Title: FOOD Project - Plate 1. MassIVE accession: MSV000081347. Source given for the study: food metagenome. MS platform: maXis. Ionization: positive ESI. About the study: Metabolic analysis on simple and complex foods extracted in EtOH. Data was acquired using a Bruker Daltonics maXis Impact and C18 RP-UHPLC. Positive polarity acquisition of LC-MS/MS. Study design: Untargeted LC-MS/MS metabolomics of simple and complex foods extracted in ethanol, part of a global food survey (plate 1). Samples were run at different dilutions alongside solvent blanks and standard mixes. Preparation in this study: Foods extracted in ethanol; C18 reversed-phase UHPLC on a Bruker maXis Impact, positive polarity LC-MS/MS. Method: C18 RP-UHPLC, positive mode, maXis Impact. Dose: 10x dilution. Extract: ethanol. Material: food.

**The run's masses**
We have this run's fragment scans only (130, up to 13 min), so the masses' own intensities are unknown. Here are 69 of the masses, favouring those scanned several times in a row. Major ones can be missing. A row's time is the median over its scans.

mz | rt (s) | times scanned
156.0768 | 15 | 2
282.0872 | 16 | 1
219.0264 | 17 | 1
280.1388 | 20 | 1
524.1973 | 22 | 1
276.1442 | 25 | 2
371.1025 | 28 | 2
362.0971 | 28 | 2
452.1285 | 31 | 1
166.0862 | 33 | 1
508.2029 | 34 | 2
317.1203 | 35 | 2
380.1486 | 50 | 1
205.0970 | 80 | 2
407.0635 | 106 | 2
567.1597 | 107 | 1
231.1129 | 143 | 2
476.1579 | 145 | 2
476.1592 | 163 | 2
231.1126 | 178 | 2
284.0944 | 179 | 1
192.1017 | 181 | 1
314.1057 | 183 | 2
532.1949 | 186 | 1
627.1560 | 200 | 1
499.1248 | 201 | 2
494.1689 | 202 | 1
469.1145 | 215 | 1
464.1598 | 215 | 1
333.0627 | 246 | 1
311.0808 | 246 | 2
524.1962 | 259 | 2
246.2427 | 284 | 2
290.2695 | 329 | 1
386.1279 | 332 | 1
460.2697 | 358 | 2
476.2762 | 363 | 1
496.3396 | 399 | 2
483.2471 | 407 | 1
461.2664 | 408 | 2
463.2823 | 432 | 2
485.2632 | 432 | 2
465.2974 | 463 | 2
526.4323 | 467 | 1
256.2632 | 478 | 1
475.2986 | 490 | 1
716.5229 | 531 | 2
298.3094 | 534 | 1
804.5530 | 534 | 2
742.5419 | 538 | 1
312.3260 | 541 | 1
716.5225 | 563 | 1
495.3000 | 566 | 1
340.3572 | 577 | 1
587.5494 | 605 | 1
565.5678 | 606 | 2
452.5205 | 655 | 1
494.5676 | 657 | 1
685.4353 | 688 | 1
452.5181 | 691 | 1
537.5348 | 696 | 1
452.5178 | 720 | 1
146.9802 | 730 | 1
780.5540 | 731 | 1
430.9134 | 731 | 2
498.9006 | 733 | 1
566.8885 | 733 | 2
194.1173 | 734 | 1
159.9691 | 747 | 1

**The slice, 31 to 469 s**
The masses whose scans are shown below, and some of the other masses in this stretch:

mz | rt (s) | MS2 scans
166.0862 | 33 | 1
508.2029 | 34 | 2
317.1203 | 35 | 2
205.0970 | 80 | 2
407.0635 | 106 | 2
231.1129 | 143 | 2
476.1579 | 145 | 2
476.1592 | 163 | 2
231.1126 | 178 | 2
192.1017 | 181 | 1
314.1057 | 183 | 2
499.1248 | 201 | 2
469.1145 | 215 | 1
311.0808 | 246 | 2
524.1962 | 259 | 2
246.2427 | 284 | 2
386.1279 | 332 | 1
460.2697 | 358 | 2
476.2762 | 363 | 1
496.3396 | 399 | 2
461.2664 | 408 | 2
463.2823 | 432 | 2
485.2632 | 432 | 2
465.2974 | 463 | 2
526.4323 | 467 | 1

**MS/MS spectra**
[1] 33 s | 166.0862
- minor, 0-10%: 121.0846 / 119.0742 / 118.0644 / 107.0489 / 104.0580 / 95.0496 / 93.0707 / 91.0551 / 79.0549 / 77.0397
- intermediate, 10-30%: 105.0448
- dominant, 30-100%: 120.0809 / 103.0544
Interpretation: C9H11NO2, seen as [M+H]+. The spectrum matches Phenylalanine, O=C(O)C(N)Cc1ccccc1 (MSI level 2).
Annotated peaks: 120.0809 C8H10N+ phenylalanine immonium | 118.0644 C8H8N+ loss of CH4O2 | 103.0544 C8H7+ loss of CH5NO2 | 95.0496 C6H7O+ loss of C3H5NO | 93.0707 C7H9+ from *Cc1ccccc1 | 91.0551 C7H7+ benzyl/tropylium | 79.0549 C6H7+ from *c1ccccc1

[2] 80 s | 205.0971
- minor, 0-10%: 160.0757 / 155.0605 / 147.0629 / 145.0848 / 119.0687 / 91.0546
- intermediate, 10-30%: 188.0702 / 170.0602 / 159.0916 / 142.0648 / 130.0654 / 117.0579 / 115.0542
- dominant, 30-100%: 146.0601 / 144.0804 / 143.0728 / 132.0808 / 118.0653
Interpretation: Tryptophan, C11H12N2O2, [M+H]+, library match (level 2). SMILES NC(Cc1c[nH]c2ccccc12)C(=O)O.
Annotated peaks: 188.0702 C11H10NO2+ loss of NH3 | 170.0602 C11H8NO+ loss of H2O + NH3 | 159.0916 C10H11N2+ tryptophan immonium | 146.0601 C9H8NO+ loss of C2H5NO | 144.0804 C10H10N+ loss of CH3NO2 | 143.0728 C10H9N+• | 142.0648 C10H8N+ loss of CH5NO2 | 132.0808 C9H10N+ from *Cc1c[nH]c2ccccc12 | 130.0654 C9H8N+ indolylmethyl (quinolinium) | 118.0653 C8H8N+ from *c1c[nH]c2ccccc12 | 117.0579 C8H7N+• | 115.0542 C9H7+ loss of C2H6N2O2 | 91.0546 C7H7+

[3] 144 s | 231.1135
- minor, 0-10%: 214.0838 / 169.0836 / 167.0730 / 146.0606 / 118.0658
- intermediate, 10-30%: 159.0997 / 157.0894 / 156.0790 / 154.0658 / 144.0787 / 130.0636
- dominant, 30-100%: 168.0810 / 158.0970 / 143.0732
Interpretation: Neutral formula C13H14N2O2 ([M+H]+); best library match Tetrahydroharman-3-carboxylic acid, SMILES CC1NC(C(=O)O)Cc2c1[nH]c1ccccc21. Regioisomers cannot be ruled out by MS2.
Annotated peaks: 168.0810 C12H10N+ loss of CH5NO2 | 158.0970 C11H12N+ loss of C2H3NO2 | 157.0894 C11H11N+• | 154.0658 C11H8N+ loss of C2H7NO2 | 146.0606 C9H8NO+ loss of C4H7NO | 143.0732 C10H9N+• | 118.0658 C8H8N+

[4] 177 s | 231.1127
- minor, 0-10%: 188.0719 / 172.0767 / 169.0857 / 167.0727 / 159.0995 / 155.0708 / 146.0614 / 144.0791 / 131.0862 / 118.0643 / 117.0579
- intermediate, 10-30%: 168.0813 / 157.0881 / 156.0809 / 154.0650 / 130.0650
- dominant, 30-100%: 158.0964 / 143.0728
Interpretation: Tetrahydroharman-3-carboxylic acid, C13H14N2O2, [M+H]+, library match (level 2). SMILES CC1NC(C(=O)O)Cc2c1[nH]c1ccccc21.
Annotated peaks: 188.0719 C11H10NO2+ loss of C2H5N | 168.0813 C12H10N+ loss of CH5NO2 | 158.0964 C11H12N+ loss of C2H3NO2 | 157.0881 C11H11N+• | 156.0809 C11H10N+ loss of C2H5NO2 | 154.0650 C11H8N+ loss of C2H7NO2 | 143.0728 C10H9N+• | 130.0650 C9H8N+ indolylmethyl (quinolinium) | 118.0643 C8H8N+

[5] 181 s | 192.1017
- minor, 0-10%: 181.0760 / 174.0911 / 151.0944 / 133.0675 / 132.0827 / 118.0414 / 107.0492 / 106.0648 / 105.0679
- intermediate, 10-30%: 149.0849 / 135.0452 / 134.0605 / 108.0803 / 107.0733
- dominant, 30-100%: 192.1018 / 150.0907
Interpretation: Ion formula C11H14NO2+; adduct and structure open. Likely class: Pyridines and derivatives.
Annotated peaks: 192.1018 C11H14NO2+ (precursor) | 174.0911 C11H12NO+ loss of H2O | 150.0907 C9H12NO+ loss of C2H2O | 135.0452 C8H7O2+ loss of C3H7N | 134.0605 C8H8NO+ loss of C3H6O | 118.0414 C8H6O+• | 108.0803 C7H10N+ loss of C4H4O2 | 107.0733 C7H9N+• | 107.0492 C7H7O+ loss of C4H7NO | 106.0648 C7H8N+ loss of C4H6O2

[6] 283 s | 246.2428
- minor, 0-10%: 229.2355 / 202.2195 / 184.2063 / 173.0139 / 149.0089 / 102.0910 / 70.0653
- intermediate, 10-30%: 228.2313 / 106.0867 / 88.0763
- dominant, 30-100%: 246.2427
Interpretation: Ion formula C14H32NO2+; adduct and structure open.
Annotated peaks: 246.2427 C14H32NO2+ (precursor) | 228.2313 C14H30NO+ loss of H2O | 184.2063 C12H26N+ loss of C2H6O2

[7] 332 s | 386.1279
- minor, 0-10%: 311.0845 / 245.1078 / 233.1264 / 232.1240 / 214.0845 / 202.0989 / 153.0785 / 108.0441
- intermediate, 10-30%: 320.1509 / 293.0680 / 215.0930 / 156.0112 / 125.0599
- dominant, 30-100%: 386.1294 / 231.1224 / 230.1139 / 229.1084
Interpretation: C18H20N5O3S+; most likely C18H19N5O3S as [M+H]+. No structure assigned.
Annotated peaks: 386.1294 C18H20N5O3S+ (precursor) | 320.1509 C18H18N5O+ loss of H2O2S | 311.0845 C17H15N2O2S+ loss of CH5N3O | 293.0680 C15H9N4O3+ | 229.1084 C12H13N4O+ | 215.0930 C11H11N4O+ | 156.0112 C6H6NO2S+ | 125.0599 C7H9O2+ | 108.0441 C6H6NO+
Candidates for C18H19N5O3S [M+H]+, with the chance of each: 0.11 Nc1ccc(S(=O)(=O)Nc2nc3ccccc3nc2N2CCOCC2)cc1 | 0.89 other

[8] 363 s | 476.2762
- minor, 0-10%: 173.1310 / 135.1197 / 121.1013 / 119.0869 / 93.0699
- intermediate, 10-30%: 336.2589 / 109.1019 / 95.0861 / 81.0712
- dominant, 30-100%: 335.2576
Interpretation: LPE 18:3, C23H42NO7P, [M+H]+; lysophosphatidylethanolamine by its class-specific fragments. The chain is known only by its carbons and double bonds.
Annotated peaks: 335.2576 C21H35O3+ | 121.1013 C9H13+ | 109.1019 C8H13+ | 95.0861 C7H11+ | 93.0699 C7H9+

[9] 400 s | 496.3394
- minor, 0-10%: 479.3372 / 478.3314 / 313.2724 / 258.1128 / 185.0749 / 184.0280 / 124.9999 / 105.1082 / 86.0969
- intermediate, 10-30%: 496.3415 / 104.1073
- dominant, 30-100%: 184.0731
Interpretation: Level 3: LPC 16:0 | C24H50NO7P | [M+H]+.
Annotated peaks: 496.3415 C24H51NO7P+ (precursor) | 313.2724 C19H37O3+ | 184.0731 C5H15NO4P+ | 124.9999 C2H6O4P+ | 104.1073 C5H14NO+ | 86.0969 C5H12N+

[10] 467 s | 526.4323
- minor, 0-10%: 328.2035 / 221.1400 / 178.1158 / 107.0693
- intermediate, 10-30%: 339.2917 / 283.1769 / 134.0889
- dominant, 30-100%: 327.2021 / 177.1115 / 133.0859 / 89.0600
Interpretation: C27H60NO8+; most likely C27H56O8 as [M+NH4]+. No structure assigned.
Annotated peaks: 327.2021 C14H31O8+ | 283.1769 C12H27O7+ | 107.0693 C4H11O3+
Candidates for C27H56O8 [M+NH4]+, with the chance of each: 0.19 CCCCCCCCCCCCCOCCOCCOCCOCCOCCOCCOCCO | 0.10 CCCCCCCCCCCC(C)OCCOCCOCCOCCOCCOCCOCCO (in silico) | 0.71 other

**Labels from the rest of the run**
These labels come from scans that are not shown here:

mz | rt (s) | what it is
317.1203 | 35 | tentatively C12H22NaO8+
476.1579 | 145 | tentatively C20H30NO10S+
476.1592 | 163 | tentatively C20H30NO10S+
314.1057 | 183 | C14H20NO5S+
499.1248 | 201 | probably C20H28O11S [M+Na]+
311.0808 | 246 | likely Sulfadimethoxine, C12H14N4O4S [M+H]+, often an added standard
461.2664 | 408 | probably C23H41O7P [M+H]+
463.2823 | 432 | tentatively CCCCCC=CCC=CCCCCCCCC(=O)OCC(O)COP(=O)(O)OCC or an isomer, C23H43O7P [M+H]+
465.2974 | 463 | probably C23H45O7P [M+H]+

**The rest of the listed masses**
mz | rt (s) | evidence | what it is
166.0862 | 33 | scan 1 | putatively Phenylalanine, C9H11NO2 [M+H]+
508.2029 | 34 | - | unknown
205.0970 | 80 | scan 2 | putatively Tryptophan, C11H12N2O2 [M+H]+
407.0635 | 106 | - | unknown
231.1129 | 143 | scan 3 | putatively Tetrahydroharman-3-carboxylic acid, C13H14N2O2 [M+H]+
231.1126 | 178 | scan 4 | putatively Tetrahydroharman-3-carboxylic acid, C13H14N2O2 [M+H]+
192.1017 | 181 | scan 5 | C11H14NO2+
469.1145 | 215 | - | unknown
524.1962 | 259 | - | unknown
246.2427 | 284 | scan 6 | C14H32NO2+
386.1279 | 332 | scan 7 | probably C18H19N5O3S [M+H]+
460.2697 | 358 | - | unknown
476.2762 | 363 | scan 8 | LPE 18:3, C23H42NO7P [M+H]+
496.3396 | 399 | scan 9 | LPC 16:0, C24H50NO7P [M+H]+
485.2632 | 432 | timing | probably [M+Na]+ of the molecule that gives 463.2823 (tentatively CCCCCC=CCC=CCCCCCCCC(=O)OCC(O)COP(=O)(O)OCC or an isomer)
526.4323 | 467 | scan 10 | probably C27H56O8 [M+NH4]+

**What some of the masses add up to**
- At 432 s, 2 masses probably come from one molecule, tentatively CCCCCC=CCC=CCCCCCCCC(=O)OCC(O)COP(=O)(O)OCC or an isomer (C23H43O7P): 463.2823 [M+H]+ and 485.2632 [M+Na]+.